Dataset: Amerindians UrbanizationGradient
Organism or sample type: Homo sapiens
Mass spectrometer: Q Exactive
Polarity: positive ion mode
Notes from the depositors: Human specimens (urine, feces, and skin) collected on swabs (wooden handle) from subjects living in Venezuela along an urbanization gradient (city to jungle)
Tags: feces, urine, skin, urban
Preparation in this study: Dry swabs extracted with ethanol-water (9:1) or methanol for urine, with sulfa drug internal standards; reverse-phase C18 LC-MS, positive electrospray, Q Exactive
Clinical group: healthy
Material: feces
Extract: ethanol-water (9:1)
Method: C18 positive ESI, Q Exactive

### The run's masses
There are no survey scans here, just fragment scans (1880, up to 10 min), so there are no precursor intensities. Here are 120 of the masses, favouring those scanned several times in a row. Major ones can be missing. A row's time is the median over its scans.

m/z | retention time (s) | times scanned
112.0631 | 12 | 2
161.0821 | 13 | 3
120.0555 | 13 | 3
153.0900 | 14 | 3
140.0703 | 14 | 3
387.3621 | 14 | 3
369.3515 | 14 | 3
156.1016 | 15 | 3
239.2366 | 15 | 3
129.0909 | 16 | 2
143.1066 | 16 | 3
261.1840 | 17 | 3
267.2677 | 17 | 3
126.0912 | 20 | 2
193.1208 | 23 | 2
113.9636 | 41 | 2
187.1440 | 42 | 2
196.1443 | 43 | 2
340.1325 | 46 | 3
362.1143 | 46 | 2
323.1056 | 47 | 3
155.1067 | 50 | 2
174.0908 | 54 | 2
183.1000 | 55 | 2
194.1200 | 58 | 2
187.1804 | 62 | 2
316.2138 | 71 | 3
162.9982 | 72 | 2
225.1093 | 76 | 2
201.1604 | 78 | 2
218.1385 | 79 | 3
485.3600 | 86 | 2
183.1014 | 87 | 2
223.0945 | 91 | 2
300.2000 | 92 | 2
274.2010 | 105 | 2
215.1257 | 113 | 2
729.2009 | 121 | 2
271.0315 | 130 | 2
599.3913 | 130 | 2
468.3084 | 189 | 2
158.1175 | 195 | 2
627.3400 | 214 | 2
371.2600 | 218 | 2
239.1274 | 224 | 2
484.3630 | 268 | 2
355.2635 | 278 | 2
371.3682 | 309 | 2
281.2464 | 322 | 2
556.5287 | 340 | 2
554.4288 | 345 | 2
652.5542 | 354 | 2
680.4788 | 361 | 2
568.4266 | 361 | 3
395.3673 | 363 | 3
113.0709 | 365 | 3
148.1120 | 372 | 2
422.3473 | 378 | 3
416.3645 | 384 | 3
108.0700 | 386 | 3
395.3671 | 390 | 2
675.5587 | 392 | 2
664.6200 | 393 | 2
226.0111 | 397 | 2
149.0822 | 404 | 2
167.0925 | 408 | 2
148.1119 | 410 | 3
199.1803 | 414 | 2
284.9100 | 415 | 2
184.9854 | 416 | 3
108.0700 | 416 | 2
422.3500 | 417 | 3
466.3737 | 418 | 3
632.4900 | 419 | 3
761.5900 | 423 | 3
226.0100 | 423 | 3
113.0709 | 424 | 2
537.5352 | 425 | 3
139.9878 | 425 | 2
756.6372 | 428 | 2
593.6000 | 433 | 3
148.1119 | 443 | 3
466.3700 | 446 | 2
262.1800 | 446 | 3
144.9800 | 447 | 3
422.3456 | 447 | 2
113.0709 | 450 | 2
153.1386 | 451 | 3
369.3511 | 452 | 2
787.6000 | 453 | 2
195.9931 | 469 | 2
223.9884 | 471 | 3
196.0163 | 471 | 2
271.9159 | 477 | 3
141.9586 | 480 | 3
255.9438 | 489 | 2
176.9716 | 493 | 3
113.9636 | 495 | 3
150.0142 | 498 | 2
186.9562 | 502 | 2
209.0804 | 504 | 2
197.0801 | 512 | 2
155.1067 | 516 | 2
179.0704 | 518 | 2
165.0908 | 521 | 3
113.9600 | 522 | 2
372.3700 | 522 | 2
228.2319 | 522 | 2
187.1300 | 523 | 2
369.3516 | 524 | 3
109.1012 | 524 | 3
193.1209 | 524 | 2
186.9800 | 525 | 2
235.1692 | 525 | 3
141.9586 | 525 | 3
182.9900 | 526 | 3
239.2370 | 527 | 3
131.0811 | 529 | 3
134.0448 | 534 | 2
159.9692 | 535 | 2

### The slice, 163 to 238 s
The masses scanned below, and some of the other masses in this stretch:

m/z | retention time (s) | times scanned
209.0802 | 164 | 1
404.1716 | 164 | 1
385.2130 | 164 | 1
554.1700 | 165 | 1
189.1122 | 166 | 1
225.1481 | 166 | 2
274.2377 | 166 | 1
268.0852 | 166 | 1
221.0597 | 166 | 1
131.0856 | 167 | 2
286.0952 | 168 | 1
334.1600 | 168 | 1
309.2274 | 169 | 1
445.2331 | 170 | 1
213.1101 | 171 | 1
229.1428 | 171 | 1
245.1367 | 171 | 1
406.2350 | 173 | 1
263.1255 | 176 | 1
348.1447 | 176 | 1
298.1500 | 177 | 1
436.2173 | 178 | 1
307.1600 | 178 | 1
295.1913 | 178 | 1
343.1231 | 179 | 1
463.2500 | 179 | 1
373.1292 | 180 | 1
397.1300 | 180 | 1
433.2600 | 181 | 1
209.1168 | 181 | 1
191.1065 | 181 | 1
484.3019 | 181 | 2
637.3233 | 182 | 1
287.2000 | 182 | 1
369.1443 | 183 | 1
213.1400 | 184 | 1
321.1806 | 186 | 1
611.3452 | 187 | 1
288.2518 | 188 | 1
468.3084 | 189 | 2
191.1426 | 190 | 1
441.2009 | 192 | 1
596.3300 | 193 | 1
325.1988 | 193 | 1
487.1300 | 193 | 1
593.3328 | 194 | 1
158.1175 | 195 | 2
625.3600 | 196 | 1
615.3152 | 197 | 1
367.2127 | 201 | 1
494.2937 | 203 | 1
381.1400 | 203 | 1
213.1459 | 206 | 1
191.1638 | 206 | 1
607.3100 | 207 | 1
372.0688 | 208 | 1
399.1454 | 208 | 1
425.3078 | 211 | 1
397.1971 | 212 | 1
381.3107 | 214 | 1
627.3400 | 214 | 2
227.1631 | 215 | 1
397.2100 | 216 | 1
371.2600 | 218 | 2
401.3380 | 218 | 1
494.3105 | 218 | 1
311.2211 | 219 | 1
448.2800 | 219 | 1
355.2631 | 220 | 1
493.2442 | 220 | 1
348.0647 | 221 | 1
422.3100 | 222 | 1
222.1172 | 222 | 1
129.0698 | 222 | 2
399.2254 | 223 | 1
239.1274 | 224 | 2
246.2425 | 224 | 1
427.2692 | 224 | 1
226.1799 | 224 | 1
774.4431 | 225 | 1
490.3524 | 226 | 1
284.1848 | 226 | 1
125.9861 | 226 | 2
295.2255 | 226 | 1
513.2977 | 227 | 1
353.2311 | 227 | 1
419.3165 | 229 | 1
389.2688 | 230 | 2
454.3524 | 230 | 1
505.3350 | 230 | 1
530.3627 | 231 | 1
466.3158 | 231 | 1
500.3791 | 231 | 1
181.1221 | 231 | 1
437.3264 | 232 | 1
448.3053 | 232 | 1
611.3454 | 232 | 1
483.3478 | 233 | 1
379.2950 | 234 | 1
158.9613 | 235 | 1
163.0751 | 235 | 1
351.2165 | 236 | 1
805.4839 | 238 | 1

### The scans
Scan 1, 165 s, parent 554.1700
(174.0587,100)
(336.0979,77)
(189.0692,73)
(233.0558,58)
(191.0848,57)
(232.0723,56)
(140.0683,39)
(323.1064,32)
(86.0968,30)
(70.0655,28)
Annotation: Low-mass fragments fit 86.0968 C5H12N+, 70.0655 C4H8N+. Often a marker: 86.0968 (leucine or isoleucine immonium), 70.0655 (proline immonium); isomers are possible.

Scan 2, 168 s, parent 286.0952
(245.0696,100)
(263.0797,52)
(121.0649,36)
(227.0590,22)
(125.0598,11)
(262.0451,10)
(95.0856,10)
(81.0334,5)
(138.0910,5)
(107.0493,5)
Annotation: Low-mass fragments fit 125.0598 C7H9O2+, 121.0649 C8H9O+, 95.0856 C7H11+.

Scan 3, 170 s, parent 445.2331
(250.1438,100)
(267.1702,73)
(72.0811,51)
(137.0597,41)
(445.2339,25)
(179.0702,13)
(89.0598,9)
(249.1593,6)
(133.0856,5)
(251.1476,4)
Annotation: [M+H]+ of C24H32N2O6; best candidate, uncertain: JBIR-94, COc1cc(CCC(=O)NCCCCNC(=O)CCc2ccc(O)c(OC)c2)ccc1O. Class: Phenols.
Fragment ions:
  m/z 72.0811 C4H10N+
  m/z 137.0597 C8H9O2+
  m/z 179.0702 C10H11O3+
  m/z 249.1593 C14H21N2O2+ loss of C10H12O4
  m/z 250.1438 C14H20NO3+ loss of C10H13NO3
  m/z 267.1702 C14H23N2O3+ loss of C10H10O3
  m/z 445.2339 C24H33N2O6+ (precursor)
Candidates for C24H32N2O6 [M+H]+, with the chance of each:
  JBIR-94, COc1cc(CCC(=O)NCCCCNC(=O)CCc2ccc(O)c(OC)c2)ccc1O 0.70
  other 0.30

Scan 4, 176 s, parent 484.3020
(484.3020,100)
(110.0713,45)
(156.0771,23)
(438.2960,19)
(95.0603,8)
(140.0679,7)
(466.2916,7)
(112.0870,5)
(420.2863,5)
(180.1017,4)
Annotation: Best ion formula, uncertain: C24H42N3O7+. A better scan would help confirm this.
Fragment ions:
  m/z 95.0603 C5H7N2+
  m/z 110.0713 C5H8N3+
  m/z 112.0870 C5H10N3+
  m/z 156.0771 C6H10N3O2+
  m/z 180.1017 C10H14NO2+
  m/z 420.2863 C23H38N3O4+ loss of CH2O2 + H2O
  m/z 438.2960 C23H40N3O5+ loss of CH2O2
  m/z 466.2916 C24H40N3O6+ loss of H2O
  m/z 484.3020 C24H42N3O7+ (precursor)

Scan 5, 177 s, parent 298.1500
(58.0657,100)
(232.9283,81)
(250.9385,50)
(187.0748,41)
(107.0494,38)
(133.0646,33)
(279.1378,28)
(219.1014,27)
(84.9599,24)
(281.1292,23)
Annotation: Low-mass fragments fit 58.0657 C3H8N+.

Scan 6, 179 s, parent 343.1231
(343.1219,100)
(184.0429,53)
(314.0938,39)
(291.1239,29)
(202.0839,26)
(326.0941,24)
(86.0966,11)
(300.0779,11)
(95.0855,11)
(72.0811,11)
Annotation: Low-mass fragments fit 95.0855 C7H11+, 86.0966 C5H12N+, 72.0811 C4H10N+. Often a marker: 86.0966 (leucine or isoleucine immonium); isomers are possible.

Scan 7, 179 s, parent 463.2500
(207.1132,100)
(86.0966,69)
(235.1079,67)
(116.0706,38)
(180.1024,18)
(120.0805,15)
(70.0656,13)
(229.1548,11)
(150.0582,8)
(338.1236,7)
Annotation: Low-mass fragments fit 120.0805 C8H10N+, 116.0706 C5H10NO2+, 86.0966 C5H12N+, 70.0656 C4H8N+. Often a marker: 86.0966 (leucine or isoleucine immonium); isomers are possible.

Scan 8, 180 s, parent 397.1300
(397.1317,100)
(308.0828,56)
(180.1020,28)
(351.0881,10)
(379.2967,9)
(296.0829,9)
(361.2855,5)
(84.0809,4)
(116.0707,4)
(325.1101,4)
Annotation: Ranked ion formulas (unconfirmed): C23H17N4O3+, score 0.23. Losses from the precursor: C2H6O to 351.0881. Low-mass fragments fit 116.0707 C5H10NO2+, 84.0809 C5H10N+.

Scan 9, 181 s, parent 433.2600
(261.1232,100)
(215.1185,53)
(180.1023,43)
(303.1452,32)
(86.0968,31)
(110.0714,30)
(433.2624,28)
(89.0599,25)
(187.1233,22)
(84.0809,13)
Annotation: Low-mass fragments fit 89.0599 C4H9O2+, 86.0968 C5H12N+, 84.0809 C5H10N+. Often a marker: 89.0599 (polyethylene glycol unit), 86.0968 (leucine or isoleucine immonium); isomers are possible.

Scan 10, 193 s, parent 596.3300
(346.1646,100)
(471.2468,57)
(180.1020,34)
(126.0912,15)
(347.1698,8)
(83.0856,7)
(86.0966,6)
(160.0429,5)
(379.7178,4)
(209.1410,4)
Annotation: Low-mass fragments fit 86.0966 C5H12N+, 83.0856 C6H11+.

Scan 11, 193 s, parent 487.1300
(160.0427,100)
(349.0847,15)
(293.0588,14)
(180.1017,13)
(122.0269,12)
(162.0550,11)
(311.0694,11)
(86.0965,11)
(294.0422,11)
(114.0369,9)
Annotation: Best ion formula, uncertain: C19H27N4O7S2+.
Fragment ions:
  m/z 86.0965 C5H12N+
  m/z 114.0369 C5H8NS+
  m/z 122.0269 C3H8NO2S+
  m/z 160.0427 C6H10NO2S+
  m/z 162.0550 C9H8NO2+
  m/z 180.1017 C10H14NO2+
  m/z 311.0694 C13H15N2O5S+ loss of C6H12N2O2S

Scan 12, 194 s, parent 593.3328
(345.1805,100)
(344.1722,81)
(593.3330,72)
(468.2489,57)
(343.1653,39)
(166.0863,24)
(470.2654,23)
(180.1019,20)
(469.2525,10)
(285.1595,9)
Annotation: [M+H]+ of C33H44N4O6; best candidate, uncertain: Urobilinogen, CCC1=C(C)C(Cc2[nH]c(Cc3[nH]c(CC4NC(=O)C(C)=C4CC)c(C)c3CCC(=O)O)c(CCC(=O)O)c2C)NC1=O. Class: Tetrapyrroles and derivatives.
Fragment ions:
  m/z 166.0863 C9H12NO2+
  m/z 180.1019 C10H14NO2+
  m/z 285.1595 C17H21N2O2+
  m/z 343.1653 C19H23N2O4+
  m/z 344.1722 C19H24N2O4+•
  m/z 345.1805 C19H25N2O4+
  m/z 468.2489 C26H34N3O5+ loss of C7H11NO
  m/z 470.2654 C26H36N3O5+ loss of C7H9NO
  m/z 593.3330 C33H45N4O6+ (precursor)
Candidates for C33H44N4O6 [M+H]+, with the chance of each:
  Urobilinogen, CCC1=C(C)C(Cc2[nH]c(Cc3[nH]c(CC4NC(=O)C(C)=C4CC)c(C)c3CCC(=O)O)c(CCC(=O)O)c2C)NC1=O 0.53
  other 0.47

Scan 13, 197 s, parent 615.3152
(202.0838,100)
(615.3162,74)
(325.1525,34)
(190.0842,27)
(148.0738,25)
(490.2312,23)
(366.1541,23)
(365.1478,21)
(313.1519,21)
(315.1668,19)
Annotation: Comes out with scan 12, and the two masses fit one molecule, C33H44N4O6, as [M+H]+ there and [M+Na]+ here. [M+Na]+ of C33H44N4O6; best candidate, uncertain: Urobilinogen, CCC1=C(C)C(Cc2[nH]c(Cc3[nH]c(CC4NC(=O)C(C)=C4CC)c(C)c3CCC(=O)O)c(CCC(=O)O)c2C)NC1=O. Class: Tetrapyrroles and derivatives.
Fragment ions:
  m/z 148.0738 C7H11NNaO+
  m/z 190.0842 C9H13NNaO2+
  m/z 202.0838 C10H13NNaO2+
  m/z 490.2312 C26H33N3NaO5+ loss of C7H11NO
  m/z 615.3162 C33H44N4NaO6+ (precursor)
Candidates for C33H44N4O6 [M+Na]+, with the chance of each:
  Urobilinogen, CCC1=C(C)C(Cc2[nH]c(Cc3[nH]c(CC4NC(=O)C(C)=C4CC)c(C)c3CCC(=O)O)c(CCC(=O)O)c2C)NC1=O 0.68
  CCC1=C(C)C(Cc2[nH]c(Cc3[nH]c(CC4NC(=O)C(CC)=C4C)c(C)c3CCC(=O)O)c(CCC(=O)O)c2C)NC1=O 0.08
  other 0.24

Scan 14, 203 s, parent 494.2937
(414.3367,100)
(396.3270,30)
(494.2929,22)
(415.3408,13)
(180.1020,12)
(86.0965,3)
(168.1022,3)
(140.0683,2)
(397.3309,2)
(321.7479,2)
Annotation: Best ion formula, uncertain: C27H44NO5S+.
Fragment ions:
  m/z 180.1020 C10H14NO2+
  m/z 396.3270 C27H42NO+ loss of H2O4S
  m/z 414.3367 C27H44NO2+ loss of SO3
  m/z 494.2929 C27H44NO5S+ (precursor)

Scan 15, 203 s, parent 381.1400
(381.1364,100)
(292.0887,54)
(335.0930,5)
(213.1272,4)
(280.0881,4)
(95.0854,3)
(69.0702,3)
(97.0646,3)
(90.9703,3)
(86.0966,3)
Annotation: Low-mass fragments fit 95.0854 C7H11+, 86.0966 C5H12N+, 69.0702 C5H9+.

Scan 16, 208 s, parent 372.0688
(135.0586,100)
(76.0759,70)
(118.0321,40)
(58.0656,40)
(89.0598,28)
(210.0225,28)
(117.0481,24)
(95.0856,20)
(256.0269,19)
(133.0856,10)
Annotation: Likely formula C14H17N3O5S2 ([M+H]+, ion C14H18N3O5S2+). Class: Benzothiazines.
Fragment ions:
  m/z 58.0656 C3H8N+
  m/z 76.0759 C3H10NO+
  m/z 89.0598 C4H9O2+
  m/z 95.0856 C7H11+
  m/z 117.0481 C4H9N2S+
  m/z 118.0321 C4H8NOS+
  m/z 133.0856 C6H13O3+
  m/z 135.0586 C4H11N2OS+
  m/z 210.0225 C9H8NO3S+ loss of C5H10N2O2S
  m/z 256.0269 C10H10NO5S+ loss of C4H8N2S
Candidates for C14H17N3O5S2 [M+H]+, with the chance of each:
  CC(O)CNC(=S)NC(=O)C1=C(O)c2ccccc2S(=O)(=O)N1C (in silico) 0.12
  other 0.88

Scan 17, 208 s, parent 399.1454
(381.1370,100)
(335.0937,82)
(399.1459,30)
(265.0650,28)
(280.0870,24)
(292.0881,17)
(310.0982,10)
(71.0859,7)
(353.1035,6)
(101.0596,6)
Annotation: Tentatively CCOC(=O)N1CCC(=C2c3ccc(Cl)cc3C(O)Cc3cccnc32)CC1 or a related isomer (C22H23ClN2O3, [M+H]+). Class: Benzazepines.
Fragment ions:
  m/z 71.0859 C5H11+
  m/z 101.0596 C5H9O2+
  m/z 265.0650 C17H12ClN+•
  m/z 280.0870 C15H17ClO3+•
  m/z 292.0881 C19H15ClN+ loss of C3H9NO3
  m/z 310.0982 C19H17ClNO+ loss of C3H7NO2
  m/z 335.0937 C20H16ClN2O+
  m/z 353.1035 C20H18ClN2O2+ loss of C2H6O
  m/z 381.1370 C22H22ClN2O2+ loss of H2O
  m/z 399.1459 C22H24ClN2O3+ (precursor)
Candidates for C22H23ClN2O3 [M+H]+, with the chance of each:
  CCOC(=O)N1CCC(=C2c3ccc(Cl)cc3C(O)Cc3cccnc32)CC1 0.20
  CCOC(=O)N1CCC(=C2c3ccc(Cl)cc3CC(O)c3cccnc32)CC1 0.08
  other 0.72

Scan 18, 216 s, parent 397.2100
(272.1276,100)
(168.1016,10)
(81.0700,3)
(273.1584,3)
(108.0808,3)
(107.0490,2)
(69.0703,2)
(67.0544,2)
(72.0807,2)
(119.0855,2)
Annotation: Ranked ion formulas (unconfirmed): C23H29N2O4+, score 0.10.

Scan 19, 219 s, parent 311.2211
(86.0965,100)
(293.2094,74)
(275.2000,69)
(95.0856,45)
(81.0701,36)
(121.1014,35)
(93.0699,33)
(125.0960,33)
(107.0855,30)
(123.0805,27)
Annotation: Losses from the precursor: 2 H2O to 275.2000. Low-mass fragments fit 123.0805 C8H11O+, 121.1014 C9H13+, 107.0855 C8H11+, 95.0856 C7H11+, 93.0699 C7H9+, 86.0965 C5H12N+, 81.0701 C6H9+. Often a marker: 86.0965 (leucine or isoleucine immonium); isomers are possible.

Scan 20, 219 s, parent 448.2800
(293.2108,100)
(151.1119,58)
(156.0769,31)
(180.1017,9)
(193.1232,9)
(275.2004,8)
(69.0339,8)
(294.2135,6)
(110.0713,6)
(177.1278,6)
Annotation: Best ion formula, uncertain: C24H38N3O5+. Another ion of the same compound would help confirm this.
Fragment ions:
  m/z 69.0339 C4H5O+
  m/z 110.0713 C5H8N3+
  m/z 151.1119 C10H15O+
  m/z 156.0769 C6H10N3O2+
  m/z 177.1278 C12H17O+
  m/z 180.1017 C10H14NO2+
  m/z 193.1232 C12H17O2+
  m/z 275.2004 C18H27O2+ loss of C6H11N3O3
  m/z 293.2108 C18H29O3+ loss of C6H9N3O2

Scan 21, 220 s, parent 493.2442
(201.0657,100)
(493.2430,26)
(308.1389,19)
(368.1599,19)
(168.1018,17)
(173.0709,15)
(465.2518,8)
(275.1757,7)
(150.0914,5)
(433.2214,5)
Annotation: Ranked ion formulas (unconfirmed): C27H33N4O5+, score 0.11. Low-mass fragments fit 150.0914 C9H12NO+.

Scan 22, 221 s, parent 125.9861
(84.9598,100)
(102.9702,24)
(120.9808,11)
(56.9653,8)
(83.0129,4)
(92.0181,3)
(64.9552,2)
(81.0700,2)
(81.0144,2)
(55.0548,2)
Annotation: Probably not a sample metabolite as such: calcium adduct ion, CaC3H4NO2+.

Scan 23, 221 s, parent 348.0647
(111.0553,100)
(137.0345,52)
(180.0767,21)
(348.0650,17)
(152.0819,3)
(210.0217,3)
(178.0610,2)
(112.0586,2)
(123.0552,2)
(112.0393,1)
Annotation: [M+H]+ of C15H13N3O5S; best candidate, uncertain: 5'-Hydroxypiroxicam, CN1C(C(=O)Nc2ccc(O)cn2)=C(O)c2ccccc2S1(=O)=O. Class: Benzothiazines.
Fragment ions:
  m/z 111.0553 C5H7N2O+
  m/z 137.0345 C6H5N2O2+
  m/z 180.0767 C8H10N3O2+ loss of C7H4O3S
  m/z 348.0650 C15H14N3O5S+ (precursor)
Candidates for C15H13N3O5S [M+H]+, with the chance of each:
  5'-Hydroxypiroxicam, CN1C(C(=O)Nc2ccc(O)cn2)=C(O)c2ccccc2S1(=O)=O 0.56
  CN1C(C(=O)Nc2ncccc2O)=C(O)c2ccccc2S1(=O)=O 0.19
  CN1C(C(=O)N=c2ccccn2O)=C(O)c2ccccc2S1(=O)=O 0.06
  CN1C(C(=O)Nc2cc(=O)cc[nH]2)=C(O)c2ccccc2S1(=O)=O 0.04
  other 0.15

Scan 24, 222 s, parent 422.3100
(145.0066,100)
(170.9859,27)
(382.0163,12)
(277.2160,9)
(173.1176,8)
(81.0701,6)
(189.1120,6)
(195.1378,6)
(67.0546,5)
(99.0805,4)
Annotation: Composition C21H44NO7+; not identified further. A better scan would help confirm this. Much of the strong signal is not assigned to this ion.

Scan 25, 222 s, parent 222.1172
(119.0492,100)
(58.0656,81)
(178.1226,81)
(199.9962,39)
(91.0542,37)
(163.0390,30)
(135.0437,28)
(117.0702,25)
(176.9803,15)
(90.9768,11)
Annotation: Low-mass fragments fit 58.0656 C3H8N+.

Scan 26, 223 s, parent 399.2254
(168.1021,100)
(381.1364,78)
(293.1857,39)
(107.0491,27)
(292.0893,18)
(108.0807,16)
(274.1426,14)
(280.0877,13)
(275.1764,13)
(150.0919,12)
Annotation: Low-mass fragments fit 150.0919 C9H12NO+, 108.0807 C7H10N+.

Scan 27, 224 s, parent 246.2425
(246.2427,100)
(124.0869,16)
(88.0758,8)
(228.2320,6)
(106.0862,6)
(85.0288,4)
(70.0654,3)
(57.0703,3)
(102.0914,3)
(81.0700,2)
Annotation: Composition C14H32NO2+; not identified further. Class: Fatty Acyls.
Fragment ions:
  m/z 57.0703 C4H9+ loss of C10H23NO2
  m/z 81.0700 C6H9+
  m/z 228.2320 C14H30NO+ loss of H2O
  m/z 246.2427 C14H32NO2+ (precursor)

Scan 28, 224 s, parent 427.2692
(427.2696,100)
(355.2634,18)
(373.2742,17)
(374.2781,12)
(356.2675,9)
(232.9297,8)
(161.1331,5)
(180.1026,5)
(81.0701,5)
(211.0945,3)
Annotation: Low-mass fragments fit 161.1331 C12H17+, 81.0701 C6H9+.

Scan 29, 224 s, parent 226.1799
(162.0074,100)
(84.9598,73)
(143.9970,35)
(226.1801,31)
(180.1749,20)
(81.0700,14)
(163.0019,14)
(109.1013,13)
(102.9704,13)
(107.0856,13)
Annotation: Best ion formula, uncertain: C13H24NO2+. Much of the strong signal is not assigned to this ion.

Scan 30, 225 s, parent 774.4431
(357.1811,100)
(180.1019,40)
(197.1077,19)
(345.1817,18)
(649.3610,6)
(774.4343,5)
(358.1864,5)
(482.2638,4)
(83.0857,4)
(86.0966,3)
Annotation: Best ion formula, uncertain: C42H64NO12+. Another ion of the same compound would help confirm this.

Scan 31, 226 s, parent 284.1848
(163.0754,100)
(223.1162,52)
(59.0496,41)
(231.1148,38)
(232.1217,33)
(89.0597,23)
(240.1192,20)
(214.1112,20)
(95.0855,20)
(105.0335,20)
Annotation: Best ion formula, uncertain: C15H26NO4+. A better scan would help confirm this. Much of the strong signal is not assigned to this ion.

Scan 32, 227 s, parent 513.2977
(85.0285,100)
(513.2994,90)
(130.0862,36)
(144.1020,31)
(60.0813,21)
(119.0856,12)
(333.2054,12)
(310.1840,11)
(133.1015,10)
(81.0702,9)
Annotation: Ranked ion formulas (unconfirmed): C26H45N2O6S+, score 0.13. Low-mass fragments fit 144.1020 C7H14NO2+, 133.1015 C10H13+, 119.0856 C9H11+, 85.0285 C4H5O2+, 81.0702 C6H9+, 60.0813 C3H10N+. Often a marker: 85.0285 (the acylcarnitine marker); isomers are possible.

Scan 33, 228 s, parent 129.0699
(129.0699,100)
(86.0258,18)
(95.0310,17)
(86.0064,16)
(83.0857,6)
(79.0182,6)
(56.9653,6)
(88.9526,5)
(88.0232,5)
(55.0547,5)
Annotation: Best ion formula, uncertain: C10H9+.

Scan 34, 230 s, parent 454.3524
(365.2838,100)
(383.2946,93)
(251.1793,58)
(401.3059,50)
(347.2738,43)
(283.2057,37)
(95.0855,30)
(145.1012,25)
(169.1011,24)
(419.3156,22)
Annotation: Likely formula C26H44O5 ([M+NH4]+, ion C26H48NO5+). Class: Steroids and steroid derivatives.
Fragment ions:
  m/z 95.0855 C7H11+
  m/z 145.1012 C11H13+
  m/z 169.1011 C13H13+
  m/z 365.2838 C26H37O+
  m/z 383.2946 C26H39O2+
  m/z 401.3059 C26H41O3+ loss of 2 H2O + NH3
  m/z 419.3156 C26H43O4+ loss of H2O + NH3

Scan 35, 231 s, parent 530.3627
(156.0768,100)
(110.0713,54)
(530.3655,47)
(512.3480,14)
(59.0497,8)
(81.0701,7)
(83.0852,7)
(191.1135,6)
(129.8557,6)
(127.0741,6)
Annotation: Low-mass fragments fit 156.0768 C6H10N3O2+, 110.0713 C5H8N3+, 83.0852 C6H11+, 81.0701 C6H9+, 59.0497 C3H7O+. Often a marker: 110.0713 (histidine immonium); isomers are possible.

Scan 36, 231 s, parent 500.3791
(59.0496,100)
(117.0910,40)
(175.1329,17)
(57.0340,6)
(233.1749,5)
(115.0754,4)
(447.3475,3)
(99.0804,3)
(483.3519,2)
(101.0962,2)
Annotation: [M+NH4]+ of C24H50O9, probably PPG (8), CC(O)COC(C)COC(C)COC(C)COC(C)COC(C)COC(C)COC(C)CO.
Fragment ions:
  m/z 57.0340 C3H5O+
  m/z 59.0496 C3H7O+
  m/z 117.0910 C6H13O2+
  m/z 175.1329 C9H19O3+
  m/z 233.1749 C12H25O4+
Candidates for C24H50O9 [M+NH4]+, with the chance of each:
  PPG (8), CC(O)COC(C)COC(C)COC(C)COC(C)COC(C)COC(C)COC(C)CO 0.72
  CC(O)COC(C)COC(C)COC(C)COCC(C)OCC(C)OCC(C)OCC(C)O 0.06
  other 0.22

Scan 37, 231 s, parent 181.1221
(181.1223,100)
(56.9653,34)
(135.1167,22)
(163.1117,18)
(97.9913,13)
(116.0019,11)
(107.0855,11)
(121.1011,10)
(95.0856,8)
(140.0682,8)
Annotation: Composition C11H17O2+; not identified further.
Fragment ions:
  m/z 95.0856 C7H11+ loss of C4H6O2
  m/z 107.0855 C8H11+ loss of C3H6O2
  m/z 121.1011 C9H13+ loss of C2H4O2
  m/z 135.1167 C10H15+ loss of CH2O2
  m/z 163.1117 C11H15O+ loss of H2O
  m/z 181.1223 C11H17O2+ (precursor)

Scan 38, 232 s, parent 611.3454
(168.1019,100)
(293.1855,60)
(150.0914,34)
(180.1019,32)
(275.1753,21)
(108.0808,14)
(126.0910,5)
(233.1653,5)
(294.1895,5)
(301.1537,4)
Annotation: Best ion formula, uncertain: C33H47N4O7+. Class: Tetrapyrroles and derivatives.
Fragment ions:
  m/z 108.0808 C7H10N+
  m/z 126.0910 C7H12NO+
  m/z 150.0914 C9H12NO+
  m/z 168.1019 C9H14NO2+
  m/z 180.1019 C10H14NO2+
  m/z 233.1653 C14H21N2O+
  m/z 275.1753 C16H23N2O2+
  m/z 293.1855 C16H25N2O3+
  m/z 301.1537 C17H21N2O3+

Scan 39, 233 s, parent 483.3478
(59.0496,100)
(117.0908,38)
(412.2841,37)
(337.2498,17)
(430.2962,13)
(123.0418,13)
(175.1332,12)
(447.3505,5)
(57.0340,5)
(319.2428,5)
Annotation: Low-mass fragments fit 59.0496 C3H7O+, 57.0340 C3H5O+.

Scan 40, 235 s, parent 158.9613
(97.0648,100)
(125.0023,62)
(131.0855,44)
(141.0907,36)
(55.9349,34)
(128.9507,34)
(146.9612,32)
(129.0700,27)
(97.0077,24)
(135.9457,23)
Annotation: Probably not a sample metabolite as such: iron adduct ion, FeC3H5NO3+.

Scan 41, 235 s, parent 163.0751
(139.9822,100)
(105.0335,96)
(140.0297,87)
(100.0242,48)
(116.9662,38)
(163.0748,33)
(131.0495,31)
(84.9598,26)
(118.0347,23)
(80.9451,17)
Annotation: Best ion formula, uncertain: C10H11O2+. Much of the strong signal is not assigned to this ion.

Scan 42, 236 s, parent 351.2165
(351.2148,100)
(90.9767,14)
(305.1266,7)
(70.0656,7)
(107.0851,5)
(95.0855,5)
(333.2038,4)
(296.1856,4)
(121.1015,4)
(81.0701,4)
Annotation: Low-mass fragments fit 121.1015 C9H13+, 107.0851 C8H11+, 95.0855 C7H11+, 81.0701 C6H9+, 70.0656 C4H8N+. Often a marker: 70.0656 (proline immonium); isomers are possible.

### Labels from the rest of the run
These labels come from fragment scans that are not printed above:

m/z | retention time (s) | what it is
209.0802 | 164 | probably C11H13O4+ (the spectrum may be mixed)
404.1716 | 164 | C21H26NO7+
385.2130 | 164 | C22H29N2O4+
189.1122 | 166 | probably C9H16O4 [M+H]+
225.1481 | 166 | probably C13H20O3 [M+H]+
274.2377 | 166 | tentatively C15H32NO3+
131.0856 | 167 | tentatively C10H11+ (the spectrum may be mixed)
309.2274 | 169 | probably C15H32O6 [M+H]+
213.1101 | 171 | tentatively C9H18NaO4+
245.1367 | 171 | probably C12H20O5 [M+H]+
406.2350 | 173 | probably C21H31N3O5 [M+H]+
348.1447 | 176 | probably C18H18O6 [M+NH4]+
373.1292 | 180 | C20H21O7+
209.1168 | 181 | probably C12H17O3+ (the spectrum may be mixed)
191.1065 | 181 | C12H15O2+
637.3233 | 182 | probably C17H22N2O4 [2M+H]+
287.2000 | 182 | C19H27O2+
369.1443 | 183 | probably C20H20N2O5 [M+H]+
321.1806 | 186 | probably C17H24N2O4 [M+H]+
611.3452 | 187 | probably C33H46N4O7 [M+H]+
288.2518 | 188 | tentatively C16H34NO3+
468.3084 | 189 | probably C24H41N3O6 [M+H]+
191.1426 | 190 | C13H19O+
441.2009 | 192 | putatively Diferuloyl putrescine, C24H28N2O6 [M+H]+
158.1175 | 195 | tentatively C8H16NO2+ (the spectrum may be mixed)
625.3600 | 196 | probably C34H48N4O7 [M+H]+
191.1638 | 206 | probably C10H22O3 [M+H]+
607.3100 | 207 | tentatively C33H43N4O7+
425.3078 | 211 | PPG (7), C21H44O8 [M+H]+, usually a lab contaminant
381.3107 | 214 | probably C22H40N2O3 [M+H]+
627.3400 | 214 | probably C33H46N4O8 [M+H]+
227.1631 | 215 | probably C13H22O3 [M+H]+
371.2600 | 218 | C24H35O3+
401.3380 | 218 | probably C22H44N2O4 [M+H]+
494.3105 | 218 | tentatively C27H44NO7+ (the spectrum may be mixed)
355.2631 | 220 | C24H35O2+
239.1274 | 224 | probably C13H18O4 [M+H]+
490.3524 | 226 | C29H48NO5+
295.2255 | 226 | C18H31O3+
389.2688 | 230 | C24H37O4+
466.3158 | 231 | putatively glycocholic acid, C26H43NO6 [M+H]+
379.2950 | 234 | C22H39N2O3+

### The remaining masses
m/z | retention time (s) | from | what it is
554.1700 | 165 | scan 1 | unknown
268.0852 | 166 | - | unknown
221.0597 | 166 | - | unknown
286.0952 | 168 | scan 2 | unknown
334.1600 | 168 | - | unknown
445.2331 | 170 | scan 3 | tentatively JBIR-94, C24H32N2O6 [M+H]+
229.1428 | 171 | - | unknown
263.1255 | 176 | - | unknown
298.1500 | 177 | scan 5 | unknown
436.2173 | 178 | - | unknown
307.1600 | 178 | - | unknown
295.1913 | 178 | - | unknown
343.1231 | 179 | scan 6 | unknown
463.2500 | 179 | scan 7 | unknown
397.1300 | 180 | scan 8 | unknown
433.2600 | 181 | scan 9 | unknown
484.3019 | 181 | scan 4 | tentatively C24H42N3O7+
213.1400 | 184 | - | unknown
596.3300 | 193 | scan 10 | unknown
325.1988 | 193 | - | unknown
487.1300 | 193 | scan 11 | tentatively C19H27N4O7S2+
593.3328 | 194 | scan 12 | tentatively Urobilinogen, C33H44N4O6 [M+H]+
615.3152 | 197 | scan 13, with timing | probably [M+Na]+ of the molecule that gives 593.3328 (tentatively Urobilinogen)
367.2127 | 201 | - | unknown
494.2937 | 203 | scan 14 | tentatively C27H44NO5S+
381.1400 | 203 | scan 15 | unknown
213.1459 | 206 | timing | probably [M+Na]+ of the molecule that gives 191.1638 (C10H22O3)
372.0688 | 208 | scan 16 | probably C14H17N3O5S2 [M+H]+
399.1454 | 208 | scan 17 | tentatively CCOC(=O)N1CCC(=C2c3ccc(Cl)cc3C(O)Cc3cccnc32)CC1 or an isomer, C22H23ClN2O3 [M+H]+
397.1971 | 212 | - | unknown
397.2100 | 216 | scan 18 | unknown
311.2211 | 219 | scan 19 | unknown
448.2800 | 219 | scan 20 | tentatively C24H38N3O5+
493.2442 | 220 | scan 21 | unknown
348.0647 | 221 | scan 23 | tentatively 5'-Hydroxypiroxicam, C15H13N3O5S [M+H]+
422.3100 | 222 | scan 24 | probably C21H44NO7+ (the spectrum may be mixed)
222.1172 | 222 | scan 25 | unknown
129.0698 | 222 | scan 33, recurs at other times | tentatively C10H9+ (perhaps background, or a peak's tail)
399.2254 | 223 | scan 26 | unknown
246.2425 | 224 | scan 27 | C14H32NO2+
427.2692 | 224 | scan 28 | unknown
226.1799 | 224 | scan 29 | tentatively C13H24NO2+ (the spectrum may be mixed)
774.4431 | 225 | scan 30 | tentatively C42H64NO12+
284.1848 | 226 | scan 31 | tentatively C15H26NO4+ (the spectrum may be mixed)
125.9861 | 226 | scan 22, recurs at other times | probably a calcium adduct ion (perhaps background, or a peak's tail)
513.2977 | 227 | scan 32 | unknown
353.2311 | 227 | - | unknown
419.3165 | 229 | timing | probably [M+H-H2O]+ of the molecule that gives 454.3524 (C26H44O5)
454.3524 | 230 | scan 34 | probably C26H44O5 [M+NH4]+
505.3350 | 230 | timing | probably [M+Na]+ of the molecule that gives 500.3791 (likely PPG (8)), usually a lab contaminant
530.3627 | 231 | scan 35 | unknown
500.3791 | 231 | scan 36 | likely PPG (8), C24H50O9 [M+NH4]+, usually a lab contaminant
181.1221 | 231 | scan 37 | C11H17O2+
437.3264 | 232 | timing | probably [M+H]+ of the molecule that gives 454.3524 (C26H44O5)
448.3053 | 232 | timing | probably [M+H-H2O]+ of the molecule that gives 466.3158 (putatively glycocholic acid)
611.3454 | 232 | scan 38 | tentatively C33H47N4O7+
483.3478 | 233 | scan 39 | unknown
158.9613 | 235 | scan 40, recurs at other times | probably an iron adduct ion (perhaps background, or a peak's tail)
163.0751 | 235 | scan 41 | tentatively C10H11O2+ (the spectrum may be mixed)
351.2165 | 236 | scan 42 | unknown
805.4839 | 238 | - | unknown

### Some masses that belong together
- At 194 s, 2 masses probably come from one molecule, tentatively Urobilinogen (C33H44N4O6): 593.3328 [M+H]+ and 615.3152 [M+Na]+.
- At 206 s, 2 masses probably come from one molecule, C10H22O3: 191.1638 [M+H]+ and 213.1459 [M+Na]+.
- At 230 s, 3 masses probably come from one molecule, C26H44O5: 454.3524 [M+NH4]+, 437.3264 [M+H]+ and 419.3165 [M+H-H2O]+.
- At 231 s, 2 masses probably come from one molecule, putatively glycocholic acid (C26H43NO6): 466.3158 [M+H]+ and 448.3053 [M+H-H2O]+.
- At 231 s, 2 masses probably come from one molecule, likely PPG (8) (C24H50O9), usually a lab contaminant: 500.3791 [M+NH4]+ and 505.3350 [M+Na]+.